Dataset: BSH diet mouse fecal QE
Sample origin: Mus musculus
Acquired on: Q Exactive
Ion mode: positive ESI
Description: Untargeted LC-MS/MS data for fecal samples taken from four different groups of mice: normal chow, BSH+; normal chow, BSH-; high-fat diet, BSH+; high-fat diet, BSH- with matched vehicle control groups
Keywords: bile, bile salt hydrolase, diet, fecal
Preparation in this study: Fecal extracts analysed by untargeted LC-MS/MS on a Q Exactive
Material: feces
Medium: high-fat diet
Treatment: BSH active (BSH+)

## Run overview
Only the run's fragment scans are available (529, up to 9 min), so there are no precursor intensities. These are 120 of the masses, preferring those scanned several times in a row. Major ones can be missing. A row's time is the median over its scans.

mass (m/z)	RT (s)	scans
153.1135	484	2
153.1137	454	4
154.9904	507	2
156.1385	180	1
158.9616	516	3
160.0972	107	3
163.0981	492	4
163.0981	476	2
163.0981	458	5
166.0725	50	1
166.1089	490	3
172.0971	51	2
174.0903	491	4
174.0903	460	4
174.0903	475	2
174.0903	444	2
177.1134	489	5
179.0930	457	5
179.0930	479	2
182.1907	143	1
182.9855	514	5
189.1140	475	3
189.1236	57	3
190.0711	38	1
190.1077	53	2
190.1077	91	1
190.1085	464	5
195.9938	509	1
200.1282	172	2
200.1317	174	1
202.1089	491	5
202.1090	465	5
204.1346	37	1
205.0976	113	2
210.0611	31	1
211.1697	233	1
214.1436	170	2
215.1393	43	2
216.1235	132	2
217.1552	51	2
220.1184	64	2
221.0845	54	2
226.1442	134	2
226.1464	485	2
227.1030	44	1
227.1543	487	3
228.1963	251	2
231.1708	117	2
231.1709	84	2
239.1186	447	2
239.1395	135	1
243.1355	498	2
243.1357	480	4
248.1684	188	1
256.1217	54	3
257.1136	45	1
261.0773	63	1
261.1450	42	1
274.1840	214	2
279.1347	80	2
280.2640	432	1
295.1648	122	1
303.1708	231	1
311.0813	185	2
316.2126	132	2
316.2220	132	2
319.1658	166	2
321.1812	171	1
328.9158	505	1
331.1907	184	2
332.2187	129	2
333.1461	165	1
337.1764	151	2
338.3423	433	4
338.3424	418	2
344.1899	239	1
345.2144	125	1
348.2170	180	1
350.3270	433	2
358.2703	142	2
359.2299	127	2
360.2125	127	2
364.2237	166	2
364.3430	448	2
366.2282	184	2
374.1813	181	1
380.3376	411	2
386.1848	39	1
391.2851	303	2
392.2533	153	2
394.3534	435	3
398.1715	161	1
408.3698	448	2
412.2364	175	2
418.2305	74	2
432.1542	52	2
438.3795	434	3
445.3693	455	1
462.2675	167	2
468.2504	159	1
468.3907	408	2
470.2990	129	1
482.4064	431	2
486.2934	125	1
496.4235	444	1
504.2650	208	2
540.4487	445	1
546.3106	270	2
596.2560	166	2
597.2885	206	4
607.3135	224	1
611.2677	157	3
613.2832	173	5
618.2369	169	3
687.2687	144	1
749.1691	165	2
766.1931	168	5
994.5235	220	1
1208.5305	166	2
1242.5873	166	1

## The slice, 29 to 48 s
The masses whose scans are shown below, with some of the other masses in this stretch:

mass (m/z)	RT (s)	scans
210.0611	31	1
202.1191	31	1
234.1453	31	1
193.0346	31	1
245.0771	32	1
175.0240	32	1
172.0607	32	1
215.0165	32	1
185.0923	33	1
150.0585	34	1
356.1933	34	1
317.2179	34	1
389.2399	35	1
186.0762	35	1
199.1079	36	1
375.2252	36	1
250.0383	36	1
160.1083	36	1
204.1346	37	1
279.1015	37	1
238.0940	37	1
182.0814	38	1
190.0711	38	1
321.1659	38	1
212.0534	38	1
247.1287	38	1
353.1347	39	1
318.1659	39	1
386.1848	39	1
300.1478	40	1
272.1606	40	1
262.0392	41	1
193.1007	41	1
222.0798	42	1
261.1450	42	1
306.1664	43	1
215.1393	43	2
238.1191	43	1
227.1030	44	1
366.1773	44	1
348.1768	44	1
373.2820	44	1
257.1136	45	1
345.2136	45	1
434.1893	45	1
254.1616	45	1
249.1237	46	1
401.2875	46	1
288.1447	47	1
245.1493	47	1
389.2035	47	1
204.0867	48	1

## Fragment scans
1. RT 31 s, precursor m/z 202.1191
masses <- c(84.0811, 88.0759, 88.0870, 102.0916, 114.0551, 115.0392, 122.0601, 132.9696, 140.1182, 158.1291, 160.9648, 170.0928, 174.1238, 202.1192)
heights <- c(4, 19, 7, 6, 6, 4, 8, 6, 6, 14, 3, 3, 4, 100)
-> Mass differences fit CO to 174.1238, CH4O to 170.0928, CO2 to 158.1291. Fragments: 158.1291 C7H16N3O+, 88.0759 C4H10NO+. Ion C8H16N3O3+, likely [M+H]+ of C8H15N3O3; structure open. (p = 0.80)

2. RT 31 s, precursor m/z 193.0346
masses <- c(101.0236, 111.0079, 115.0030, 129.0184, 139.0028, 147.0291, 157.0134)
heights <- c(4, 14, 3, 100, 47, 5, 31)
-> Losses: H4O2 (two waters) to 157.0134, CH2O2 (formic acid (or H2O + CO)) to 147.0291. [M+H]+ of Citric acid (C6H8O7); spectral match. O=C(O)CC(O)(CC(=O)O)C(=O)O

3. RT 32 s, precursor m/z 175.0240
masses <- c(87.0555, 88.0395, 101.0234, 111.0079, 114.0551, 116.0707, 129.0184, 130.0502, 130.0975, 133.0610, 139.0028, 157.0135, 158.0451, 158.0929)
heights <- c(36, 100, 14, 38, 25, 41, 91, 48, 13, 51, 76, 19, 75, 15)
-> Mass differences fit H2O to 157.0135, 2 H2O to 139.0028, CH2O2 to 129.0184, CH2O2 + H2O to 111.0079. Fragment formulas: 157.0135 C6H5O5+, 129.0184 C5H5O4+, 111.0079 C5H3O3+, 101.0234 C4H5O3+. Ion formula C6H7O6+; adduct and structure open. May be an in-source fragment. Some main peaks are unassigned, so the spectrum may be mixed.

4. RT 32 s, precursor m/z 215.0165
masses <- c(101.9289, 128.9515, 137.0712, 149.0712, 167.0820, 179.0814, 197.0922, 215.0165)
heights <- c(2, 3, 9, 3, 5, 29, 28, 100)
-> Appears at about the same time as scan 2, and the two masses fit one molecule, C6H8O7, as [M+H]+ there and [M+Na]+ here. That would make the ion C6H8NaO7+.

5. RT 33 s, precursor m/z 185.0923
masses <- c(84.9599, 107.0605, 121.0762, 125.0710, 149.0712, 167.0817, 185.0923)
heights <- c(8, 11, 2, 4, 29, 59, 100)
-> Peaks explained: 167.0817 C8H11N2O2+, 149.0712 C8H9N2O+, 125.0710 C6H9N2O+, 107.0605 C6H7N2+. Ion C8H13N2O3+, likely [M+H]+ of C8H12N2O3; structure open. (p = 0.92).
Ranked candidates for C8H12N2O3 [M+H]+: 4-pyrazin-2-ylbutane-1,2,3-triol, OCC(O)C(O)Cc1cnccn1 0.18 | 3-[3-(hydroxymethyl)pyrazin-2-yl]propane-1,2-diol, OCc1nccnc1CC(O)CO 0.18 | something else 0.64

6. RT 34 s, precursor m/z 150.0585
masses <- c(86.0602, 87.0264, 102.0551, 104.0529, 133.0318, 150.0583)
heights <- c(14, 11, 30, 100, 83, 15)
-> Fragments: 133.0318 C5H9O2S+, 104.0529 C4H10NS+. Methionine, CSCCC(N)C(=O)O; C5H11NO2S, [M+H]+. No standard was run. (p = 0.91). Class: Carboxylic acids and derivatives.
Ranked candidates for C5H11NO2S [M+H]+: Methionine, CSCCC(N)C(=O)O 0.91 | something else 0.09

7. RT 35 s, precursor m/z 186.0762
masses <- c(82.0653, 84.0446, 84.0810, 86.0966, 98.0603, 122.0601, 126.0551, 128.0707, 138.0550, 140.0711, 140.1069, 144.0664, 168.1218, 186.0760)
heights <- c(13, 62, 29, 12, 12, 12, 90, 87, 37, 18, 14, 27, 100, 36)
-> Mass differences fit C2H2O to 144.0664, CH2O2 to 140.0711, C2H4O2 to 126.0551, CH2O2 + H2O to 122.0601. Fragment formulas: 138.0550 C7H8NO2+, 128.0707 C6H10NO2+, 126.0551 C6H8NO2+, 84.0446 C4H6NO+. Ion formula C8H12NO4+; adduct and structure open. (p = 0.99)

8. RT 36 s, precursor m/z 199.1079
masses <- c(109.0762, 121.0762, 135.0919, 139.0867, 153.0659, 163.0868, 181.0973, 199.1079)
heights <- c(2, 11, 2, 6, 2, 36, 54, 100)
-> Fragment formulas: 181.0973 C9H13N2O2+, 163.0868 C9H11N2O+, 139.0867 C7H11N2O+, 121.0762 C7H9N2+. Ion C9H15N2O3+, likely [M+H]+ of C9H14N2O3; structure open. (p = 0.95). Class: Diazines.
Ranked candidates for C9H14N2O3 [M+H]+: 2-Methyl-3-(2',3',4'-trihydroxybutyl)pyrazine, Cc1nccnc1CC(O)C(O)CO 0.26 | 4-(6-methylpyrazin-2-yl)butane-1,2,3-triol, Cc1cncc(CC(O)C(O)CO)n1 0.22 | something else 0.52

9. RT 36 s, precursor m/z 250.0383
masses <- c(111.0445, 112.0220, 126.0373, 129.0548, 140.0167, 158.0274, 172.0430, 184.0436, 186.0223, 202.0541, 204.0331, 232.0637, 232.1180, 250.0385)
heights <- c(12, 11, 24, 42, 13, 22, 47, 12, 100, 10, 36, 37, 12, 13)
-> Fragments: 204.0331 C7H10NO4S+, 186.0223 C7H8NO3S+, 172.0430 C7H10NO2S+, 129.0548 C6H9O3+. Ion C8H12NO6S+, likely [M+H]+ of C8H11NO6S; structure open. (p = 0.82). Class: Carboxylic acids and derivatives.
Ranked candidates for C8H11NO6S [M+H]+: 2-(2-carboxyethyl)-1,3-thiazolidine-2,4-dicarboxylic acid, O=C(O)CCC1(C(=O)O)NC(C(=O)O)CS1 0.08 | O=C(CCC(=O)C(=O)O)NC(CS)C(=O)O (in silico) 0.08 | O=C(O)CCC(=NC(CS)C(=O)O)C(=O)O (in silico) 0.04 | O=C(O)CCC(=O)C(=O)NC(CS)C(=O)O (in silico) 0.04 | something else 0.76

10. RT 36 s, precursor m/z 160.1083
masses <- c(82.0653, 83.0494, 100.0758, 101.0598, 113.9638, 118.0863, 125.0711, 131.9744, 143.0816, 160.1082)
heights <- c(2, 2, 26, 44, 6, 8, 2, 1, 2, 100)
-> Fragments: 118.0863 C5H12NO2+, 101.0598 C5H9O2+, 100.0758 C5H10NO+. Ion C6H14N3O2+, likely [M+H]+ of C6H13N3O2; structure open. (p = 0.96). Class: Carboxylic acids and derivatives.
Ranked candidates for C6H13N3O2 [M+H]+: Guanidinobutyric acid methyl ester, COC(=O)CCCNC(=N)N 0.36 | delta-guanidinovaleric acid, N=C(N)NCCCCC(=O)O 0.07 | something else 0.57

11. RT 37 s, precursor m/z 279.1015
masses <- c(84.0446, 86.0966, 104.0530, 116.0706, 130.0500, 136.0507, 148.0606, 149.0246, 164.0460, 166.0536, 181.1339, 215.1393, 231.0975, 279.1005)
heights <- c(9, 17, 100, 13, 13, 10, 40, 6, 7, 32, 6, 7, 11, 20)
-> Mass differences fit CH4S to 231.0975. [M+H]+ of C10H18N2O5S; a weak lead is Met-Glu, CSCCC(N)C(=O)NC(CCC(=O)O)C(=O)O or something close to it. (p = 0.57) Class: Carboxylic acids and derivatives.

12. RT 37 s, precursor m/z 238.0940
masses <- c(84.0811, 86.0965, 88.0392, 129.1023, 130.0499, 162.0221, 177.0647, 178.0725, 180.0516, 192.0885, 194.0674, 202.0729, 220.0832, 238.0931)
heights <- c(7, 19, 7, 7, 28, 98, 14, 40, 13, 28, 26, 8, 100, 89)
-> Mass differences fit H2O to 220.0832, CH2O2 to 192.0885, C2H4O2 to 178.0725. Tentative composition C9H12N5O3+. The call may need more than this one scan. (p = 0.81).
Ranked candidates for C9H11N5O3 [M+H]+: Biopterin, CC(O)C(O)c1cnc2[nH]c(=N)nc(O)c2n1 0.46 | 7-[(1R,2S)-1,2-dihydroxypropyl]-2-imino-4aH-pteridin-4-one, CC(O)C(O)C1=NC2=NC(=N)NC(=O)C2N=C1 0.11 | something else 0.43

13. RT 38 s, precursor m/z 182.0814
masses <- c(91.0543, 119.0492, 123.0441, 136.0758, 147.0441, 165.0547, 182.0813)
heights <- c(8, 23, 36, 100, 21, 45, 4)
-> The precursor loses H3N (ammonia) to 165.0547, CH2O2 (formic acid (or H2O + CO)) to 136.0758. Marker ions: 136.0758 tyrosine immonium, 91.0543 benzyl/tropylium. [M+H]+, C9H11NO3, NC(Cc1ccc(O)cc1)C(=O)O, Tyrosine [level 2]

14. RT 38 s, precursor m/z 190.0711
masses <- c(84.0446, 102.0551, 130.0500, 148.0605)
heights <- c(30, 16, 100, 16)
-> Neutral losses: C2H4O2 (acetic acid) to 130.0500. Putatively N-acetyl-dl-glutamic acid (C7H11NO5, [M+H]+): CC(O)=NC(CCC(=O)O)C(=O)O Stereochemistry is not determined. (Organic acids and derivatives > Carboxylic acids and derivatives)

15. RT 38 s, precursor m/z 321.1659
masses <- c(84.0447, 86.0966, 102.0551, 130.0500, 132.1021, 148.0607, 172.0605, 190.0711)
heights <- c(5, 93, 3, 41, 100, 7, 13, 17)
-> Small ions: 148.0607 C5H10NO4+, 132.1021 C6H14NO2+, 130.0500 C5H8NO3+, 86.0966 C5H12N+. Possible markers: 86.0966 (leucine or isoleucine immonium).

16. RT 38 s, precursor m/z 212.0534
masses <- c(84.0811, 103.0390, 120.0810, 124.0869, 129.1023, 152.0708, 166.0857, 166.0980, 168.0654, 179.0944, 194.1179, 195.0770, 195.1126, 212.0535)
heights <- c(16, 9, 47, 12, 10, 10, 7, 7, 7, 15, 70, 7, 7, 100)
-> Elutes with scan 14, and together they fit one molecule, C7H11NO5, as [M+H]+ there and [M+Na]+ here. So this ion is probably C7H11NNaO5+.

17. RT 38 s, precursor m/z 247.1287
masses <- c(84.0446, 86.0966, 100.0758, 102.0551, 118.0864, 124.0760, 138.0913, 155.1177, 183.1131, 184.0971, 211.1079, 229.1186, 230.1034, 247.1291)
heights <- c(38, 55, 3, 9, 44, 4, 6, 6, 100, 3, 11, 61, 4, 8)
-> Mass differences fit H2O to 229.1186, 2 H2O to 211.1079, CH2O2 + H2O to 183.1131, C5H7NO3 to 118.0864. Peaks explained: 229.1186 C10H17N2O4+, 183.1131 C9H15N2O2+, 86.0966 C5H12N+. [M+H]+ of C10H18N2O5; a weak lead is H-glu-val-oh, CC(C)C(NC(=O)C(N)CCC(=O)O)C(=O)O or something close to it. (p = 0.54) Class: Carboxylic acids and derivatives.

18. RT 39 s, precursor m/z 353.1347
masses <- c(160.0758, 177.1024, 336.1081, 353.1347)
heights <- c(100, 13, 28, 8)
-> Mass differences fit NH3 to 336.1081, C6H8O6 to 177.1024. Assigned product ions: 336.1081 C16H18NO7+, 160.0758 C10H10NO+. [M+H]+ of C16H20N2O7; a weak lead is Serotonin glucuronide, NCCc1c[nH]c2ccc(OC3OC(C(=O)O)C(O)C(O)C3O)cc12 or something close to it. (p = 0.65).
Ranked candidates for C16H20N2O7 [M+H]+: Serotonin glucuronide, NCCc1c[nH]c2ccc(OC3OC(C(=O)O)C(O)C(O)C3O)cc12 0.22 | something else 0.78

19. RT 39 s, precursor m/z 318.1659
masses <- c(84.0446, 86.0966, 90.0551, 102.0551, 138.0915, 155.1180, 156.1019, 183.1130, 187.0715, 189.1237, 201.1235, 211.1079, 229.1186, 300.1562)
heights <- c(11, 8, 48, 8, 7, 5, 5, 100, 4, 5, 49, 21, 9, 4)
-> Fragment formulas: 201.1235 C9H17N2O3+, 183.1130 C9H15N2O2+. [M+H]+ of C13H23N3O6; a weak lead is Glu-Val-Ala, CC(NC(=O)C(NC(=O)C(N)CCC(=O)O)C(C)C)C(=O)O or something close to it. (p = 0.51).
Ranked candidates for C13H23N3O6 [M+H]+: Glu-Val-Ala, CC(NC(=O)C(NC(=O)C(N)CCC(=O)O)C(C)C)C(=O)O 0.24 | something else 0.76

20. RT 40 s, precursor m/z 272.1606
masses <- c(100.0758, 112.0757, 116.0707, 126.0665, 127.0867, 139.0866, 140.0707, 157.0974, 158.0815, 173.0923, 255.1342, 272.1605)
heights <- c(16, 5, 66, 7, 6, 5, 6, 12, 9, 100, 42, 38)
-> Fragments: 255.1342 C12H19N2O4+, 173.0923 C7H13N2O3+, 116.0707 C5H10NO2+, 100.0758 C5H10NO+. Ion C12H22N3O4+, likely [M+H]+ of C12H21N3O4; structure open. (p = 1.00) Class: Carboxylic acids and derivatives.

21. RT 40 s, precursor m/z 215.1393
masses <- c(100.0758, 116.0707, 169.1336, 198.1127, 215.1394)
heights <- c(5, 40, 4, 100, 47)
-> Assigned product ions: 198.1127 C10H16NO3+, 116.0707 C5H10NO2+, 100.0758 C5H10NO+. Ion C10H19N2O3+, likely [M+H]+ of C10H18N2O3; structure open. (p = 1.00) Class: Carboxylic acids and derivatives.

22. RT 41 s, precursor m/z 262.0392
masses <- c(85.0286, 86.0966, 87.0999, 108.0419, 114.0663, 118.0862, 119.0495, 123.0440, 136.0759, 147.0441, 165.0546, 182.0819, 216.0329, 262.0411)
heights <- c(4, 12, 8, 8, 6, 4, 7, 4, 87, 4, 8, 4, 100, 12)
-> Mass differences fit CH2O2 to 216.0329. Peaks explained: 216.0329 C8H10NO4S+, 165.0546 C9H9O3+, 136.0759 C8H10NO+, 119.0495 C8H7O+. Likely tyrosine O-sulfate, NC(Cc1ccc(OS(=O)(=O)O)cc1)C(=O)O (C9H11NO6S, [M+H]+). (p = 0.75).
Ranked candidates for C9H11NO6S [M+H]+: tyrosine O-sulfate, NC(Cc1ccc(OS(=O)(=O)O)cc1)C(=O)O 0.75 | something else 0.25

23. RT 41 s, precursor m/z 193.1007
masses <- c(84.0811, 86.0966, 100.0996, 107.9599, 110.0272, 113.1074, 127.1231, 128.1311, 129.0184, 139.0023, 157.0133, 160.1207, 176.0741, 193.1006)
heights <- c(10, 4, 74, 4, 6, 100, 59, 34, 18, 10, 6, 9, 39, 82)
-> Fragment formulas: 127.1231 C7H15N2+, 113.1074 C6H13N2+. Ion C7H17N2O2S+, likely [M+H]+ of C7H16N2O2S; structure open. (p = 0.85)

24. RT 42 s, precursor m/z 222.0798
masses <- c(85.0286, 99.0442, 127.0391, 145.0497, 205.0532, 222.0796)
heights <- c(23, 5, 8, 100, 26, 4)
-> Fragments: 205.0532 C8H13O4S+, 145.0497 C6H9O4+, 85.0286 C4H5O2+. Ion formula C8H16NO4S+; adduct and structure open. (p = 0.97)

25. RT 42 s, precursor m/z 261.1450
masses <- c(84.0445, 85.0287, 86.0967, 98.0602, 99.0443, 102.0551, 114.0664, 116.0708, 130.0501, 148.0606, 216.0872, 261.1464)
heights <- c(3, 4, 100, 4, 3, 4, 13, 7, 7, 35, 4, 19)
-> Diagnostic: 86.0967 leucine/isoleucine immonium. [M+H]+ of C11H20N2O5. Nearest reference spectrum Leu-Glu, O=C(O)CCC(NC(=O)C(N)CC(C)C)C(=O)O; the fit is partial, so an isomer is as likely. Alternative with the same formula: Isoleucylglutamate (CCC(C)C(N)C(=O)NC(CCC(=O)O)C(=O)O).

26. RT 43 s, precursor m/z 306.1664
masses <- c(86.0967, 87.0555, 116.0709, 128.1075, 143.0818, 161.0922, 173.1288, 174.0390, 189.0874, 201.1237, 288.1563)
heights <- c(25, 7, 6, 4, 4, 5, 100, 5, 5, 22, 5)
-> Peaks explained: 201.1237 C9H17N2O3+, 173.1288 C8H17N2O2+, 87.0555 C3H7N2O+, 86.0967 C5H12N+. Ion C12H24N3O6+, likely [M+H]+ of C12H23N3O6; structure open. (p = 0.97). Class: Polypeptides.
Ranked candidates for C12H23N3O6 [M+H]+: Ser-Leu-Ser, CC(C)CC(NC(=O)C(N)CO)C(=O)NC(CO)C(=O)O 0.16 | Ser-Ile-Ser, CCC(C)C(NC(=O)C(N)CO)C(=O)NC(CO)C(=O)O 0.04 | something else 0.80

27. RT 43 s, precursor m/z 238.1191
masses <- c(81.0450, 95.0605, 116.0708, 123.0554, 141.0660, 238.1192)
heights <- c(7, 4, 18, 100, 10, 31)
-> Fragment formulas: 123.0554 C6H7N2O+, 116.0708 C5H10NO2+. Ion C11H16N3O3+, likely [M+H]+ of C11H15N3O3; structure open. (p = 0.99). Class: Carboxylic acids and derivatives.
Ranked candidates for C11H15N3O3 [M+H]+: O=C(O)C1CCCN1C(=O)CCc1c[nH]cn1 (in silico) 0.21 | something else 0.79

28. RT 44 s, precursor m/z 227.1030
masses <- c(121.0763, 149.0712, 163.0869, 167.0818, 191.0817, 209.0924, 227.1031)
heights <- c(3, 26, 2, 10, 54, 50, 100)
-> Assigned product ions: 209.0924 C10H13N2O3+, 191.0817 C10H11N2O2+, 167.0818 C8H11N2O2+, 149.0712 C8H9N2O+. Ion C10H15N2O4+, likely [M+H]+ of C10H14N2O4; structure open. (p = 0.86)

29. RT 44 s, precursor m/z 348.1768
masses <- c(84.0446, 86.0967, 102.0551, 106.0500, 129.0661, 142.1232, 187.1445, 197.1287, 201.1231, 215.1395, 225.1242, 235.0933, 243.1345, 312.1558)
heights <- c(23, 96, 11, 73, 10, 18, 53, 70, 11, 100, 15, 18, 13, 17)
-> Mass differences fit 2 H2O to 312.1558. Fragment formulas: 215.1395 C10H19N2O3+, 86.0967 C5H12N+. [M+H]+ of C14H25N3O7; a weak lead is Glu-Leu-Ser, CC(C)CC(NC(=O)C(N)CCC(=O)O)C(=O)NC(CO)C(=O)O or something close to it. (p = 0.51). Class: Polypeptides.
Ranked candidates for C14H25N3O7 [M+H]+: Glu-Leu-Ser, CC(C)CC(NC(=O)C(N)CCC(=O)O)C(=O)NC(CO)C(=O)O 0.04 | Leu-Glu-Ser, CC(C)CC(N)C(=O)NC(CCC(=O)O)C(=O)NC(CO)C(=O)O 0.04 | Ile-Glu-Ser, CCC(C)C(N)C(=O)NC(CCC(=O)O)C(=O)NC(CO)C(=O)O 0.04 | something else 0.88

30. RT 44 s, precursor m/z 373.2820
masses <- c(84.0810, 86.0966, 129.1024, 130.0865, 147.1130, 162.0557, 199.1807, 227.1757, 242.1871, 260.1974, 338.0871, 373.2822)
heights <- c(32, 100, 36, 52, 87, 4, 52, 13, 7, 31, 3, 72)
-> Peaks explained: 147.1130 C6H15N2O2+, 130.0865 C6H12NO2+, 86.0966 C5H12N+. Putatively isoleucylisoleucyllysine (C18H36N4O4, [M+H]+): CC(CC)C(NC(=O)C(N)C(C)CC)C(=O)NC(CCCCN)C(=O)O A positional isomer or stereoisomer could give the same spectrum. Belongs to Organic Polymers > Polypeptides.

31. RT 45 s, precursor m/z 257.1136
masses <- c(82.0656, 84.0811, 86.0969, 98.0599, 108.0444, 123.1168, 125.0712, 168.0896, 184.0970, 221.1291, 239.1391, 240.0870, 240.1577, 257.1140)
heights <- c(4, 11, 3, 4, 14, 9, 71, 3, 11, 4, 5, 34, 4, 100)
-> Peaks explained: 240.0870 C11H14NO5+, 184.0970 C9H14NO3+, 125.0712 C6H9N2O+, 123.1168 C9H15+, 108.0444 C6H6NO+, 84.0811 C5H10N+. Ion C11H17N2O5+, likely [M+H]+ of C11H16N2O5; structure open. (p = 0.94).
Ranked candidates for C11H16N2O5 [M+H]+: 1-(beta-Ribofuranosyl)-1,4-dihydronicotinamide, NC(=O)C1=CN(C2OC(CO)C(O)C2O)C=CC1 0.47 | O=C(NC1OC(CO)C(O)C1O)C1C=CC=NC1 0.03 | something else 0.50

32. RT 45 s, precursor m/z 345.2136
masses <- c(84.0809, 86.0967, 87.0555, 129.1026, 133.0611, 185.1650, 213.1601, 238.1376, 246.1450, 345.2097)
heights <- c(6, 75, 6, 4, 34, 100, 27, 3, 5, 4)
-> Assigned product ions: 213.1601 C11H21N2O2+, 185.1650 C10H21N2O+, 133.0611 C4H9N2O3+, 86.0967 C5H12N+. Ion C15H29N4O5+, likely [M+H]+ of C15H28N4O5; structure open. (p = 0.98). Class: Polypeptides.
Ranked candidates for C15H28N4O5 [M+H]+: Val-Leu-Asn, CC(C)CC(NC(=O)C(N)C(C)C)C(=O)NC(CC(N)=O)C(=O)O 0.21 | Val-Ile-Asn, CCC(C)C(NC(=O)C(N)C(C)C)C(=O)NC(CC(N)=O)C(=O)O 0.08 | something else 0.71

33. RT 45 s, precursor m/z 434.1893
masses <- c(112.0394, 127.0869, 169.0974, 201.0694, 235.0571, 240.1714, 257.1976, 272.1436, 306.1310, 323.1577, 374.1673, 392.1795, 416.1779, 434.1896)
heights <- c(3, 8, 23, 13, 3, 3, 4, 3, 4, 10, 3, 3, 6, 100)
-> Mass differences fit H2O to 416.1779, C2H2O to 392.1795, C2H4O2 to 374.1673. Fragments: 323.1577 C12H27N4O2S2+, 169.0974 C8H13N2O2+. Ion C17H32N5O4S2+, likely [M+H]+ of C17H31N5O4S2; structure open. (p = 0.86) Class: Carboxylic acids and derivatives.

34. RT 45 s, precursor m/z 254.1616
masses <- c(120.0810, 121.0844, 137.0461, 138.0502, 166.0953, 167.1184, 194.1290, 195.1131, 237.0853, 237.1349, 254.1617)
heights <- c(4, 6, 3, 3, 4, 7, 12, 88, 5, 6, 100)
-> Assigned ions: 237.1349 C11H17N4O2+, 195.1131 C10H15N2O2+, 194.1290 C10H16N3O+, 167.1184 C9H15N2O+. [M+H]+ of C11H19N5O2; a weak lead is Verpacamide A, NC(N)=NCCCC1NC(=O)C2CCCN2C1=O or something close to it. (p = 0.58) Class: Carboxylic acids and derivatives.

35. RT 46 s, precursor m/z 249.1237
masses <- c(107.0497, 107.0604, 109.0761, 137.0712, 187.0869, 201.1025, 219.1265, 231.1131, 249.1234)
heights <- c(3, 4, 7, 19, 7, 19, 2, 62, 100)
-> Fragment formulas: 231.1131 C13H15N2O2+, 201.1025 C12H13N2O+. Ion C13H17N2O3+, likely [M+H]+ of C13H16N2O3; structure open. (p = 0.94)

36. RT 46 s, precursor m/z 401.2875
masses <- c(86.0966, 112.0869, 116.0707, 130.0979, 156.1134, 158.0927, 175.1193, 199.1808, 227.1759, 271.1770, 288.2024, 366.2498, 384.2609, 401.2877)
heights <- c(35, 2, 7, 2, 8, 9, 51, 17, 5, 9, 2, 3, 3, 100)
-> Assigned ions: 271.1770 C12H23N4O3+, 199.1808 C11H23N2O+, 175.1193 C6H15N4O2+, 158.0927 C6H12N3O2+, 156.1134 C7H14N3O+, 86.0966 C5H12N+. [M+H]+ of C18H36N6O4: isoleucylleucylarginine, CCC(C)C(N)C(=O)NC(CC(C)C)C(=O)NC(CCCN=C(N)N)C(=O)O, or an isomer much like it. (p = 0.96) Class: Polypeptides.

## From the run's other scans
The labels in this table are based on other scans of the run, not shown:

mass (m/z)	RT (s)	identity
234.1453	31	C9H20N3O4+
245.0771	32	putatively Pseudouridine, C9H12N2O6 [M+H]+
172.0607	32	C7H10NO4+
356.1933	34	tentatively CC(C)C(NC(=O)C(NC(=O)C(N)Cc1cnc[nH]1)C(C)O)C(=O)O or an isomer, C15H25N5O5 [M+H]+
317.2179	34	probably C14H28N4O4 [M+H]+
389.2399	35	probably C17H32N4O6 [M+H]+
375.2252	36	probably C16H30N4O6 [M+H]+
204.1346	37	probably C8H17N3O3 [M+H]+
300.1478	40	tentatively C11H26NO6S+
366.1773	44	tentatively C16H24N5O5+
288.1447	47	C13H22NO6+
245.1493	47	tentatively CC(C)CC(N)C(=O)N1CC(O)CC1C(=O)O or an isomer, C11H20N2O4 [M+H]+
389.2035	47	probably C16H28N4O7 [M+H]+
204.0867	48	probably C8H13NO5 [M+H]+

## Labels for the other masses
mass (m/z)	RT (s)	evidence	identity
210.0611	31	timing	probably [M+NH4]+ of the molecule that gives 193.0346 (putatively Citric acid)
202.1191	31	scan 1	probably C8H15N3O3 [M+H]+
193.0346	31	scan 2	putatively Citric acid, C6H8O7 [M+H]+
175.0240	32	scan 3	probably C6H7O6+ (the spectrum may be mixed)
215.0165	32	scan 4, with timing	probably [M+Na]+ of the molecule that gives 193.0346 (putatively Citric acid)
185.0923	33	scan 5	probably C8H12N2O3 [M+H]+
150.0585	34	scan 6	Methionine, C5H11NO2S [M+H]+
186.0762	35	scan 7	C8H12NO4+
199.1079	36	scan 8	probably C9H14N2O3 [M+H]+
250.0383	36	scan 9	probably C8H11NO6S [M+H]+
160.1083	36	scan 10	probably C6H13N3O2 [M+H]+
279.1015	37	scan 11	tentatively Met-Glu or an isomer, C10H18N2O5S [M+H]+
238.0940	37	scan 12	tentatively C9H12N5O3+
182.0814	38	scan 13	putatively Tyrosine, C9H11NO3 [M+H]+
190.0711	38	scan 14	putatively N-acetyl-dl-glutamic acid, C7H11NO5 [M+H]+
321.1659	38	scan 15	unknown
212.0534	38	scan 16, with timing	probably [M+Na]+ of the molecule that gives 190.0711 (putatively N-acetyl-dl-glutamic acid)
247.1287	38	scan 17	tentatively H-glu-val-oh or an isomer, C10H18N2O5 [M+H]+
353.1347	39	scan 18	tentatively Serotonin glucuronide or an isomer, C16H20N2O7 [M+H]+
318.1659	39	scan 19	tentatively Glu-Val-Ala or an isomer, C13H23N3O6 [M+H]+
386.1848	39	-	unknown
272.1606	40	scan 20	probably C12H21N3O4 [M+H]+
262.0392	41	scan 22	likely tyrosine O-sulfate, C9H11NO6S [M+H]+
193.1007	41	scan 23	probably C7H16N2O2S [M+H]+
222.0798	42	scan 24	C8H16NO4S+
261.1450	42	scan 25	tentatively Leu-Glu or an isomer, C11H20N2O5 [M+H]+
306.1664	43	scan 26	probably C12H23N3O6 [M+H]+
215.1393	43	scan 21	probably C10H18N2O3 [M+H]+
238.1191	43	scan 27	probably C11H15N3O3 [M+H]+
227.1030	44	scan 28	probably C10H14N2O4 [M+H]+
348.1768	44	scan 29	tentatively Glu-Leu-Ser or an isomer, C14H25N3O7 [M+H]+
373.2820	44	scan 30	putatively isoleucylisoleucyllysine or an isomer, C18H36N4O4 [M+H]+
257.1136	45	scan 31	probably C11H16N2O5 [M+H]+
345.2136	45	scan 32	probably C15H28N4O5 [M+H]+
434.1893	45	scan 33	probably C17H31N5O4S2 [M+H]+
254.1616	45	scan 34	tentatively Verpacamide A or an isomer, C11H19N5O2 [M+H]+
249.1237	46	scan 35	probably C13H16N2O3 [M+H]+
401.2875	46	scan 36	isoleucylleucylarginine or an isomer, C18H36N6O4 [M+H]+

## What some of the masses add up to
- At 31 s, 3 masses probably come from one molecule, putatively Citric acid (C6H8O7): 193.0346 [M+H]+, 215.0165 [M+Na]+ and 210.0611 [M+NH4]+.
- At 38 s, 2 masses probably come from one molecule, putatively N-acetyl-dl-glutamic acid (C7H11NO5): 190.0711 [M+H]+ and 212.0534 [M+Na]+.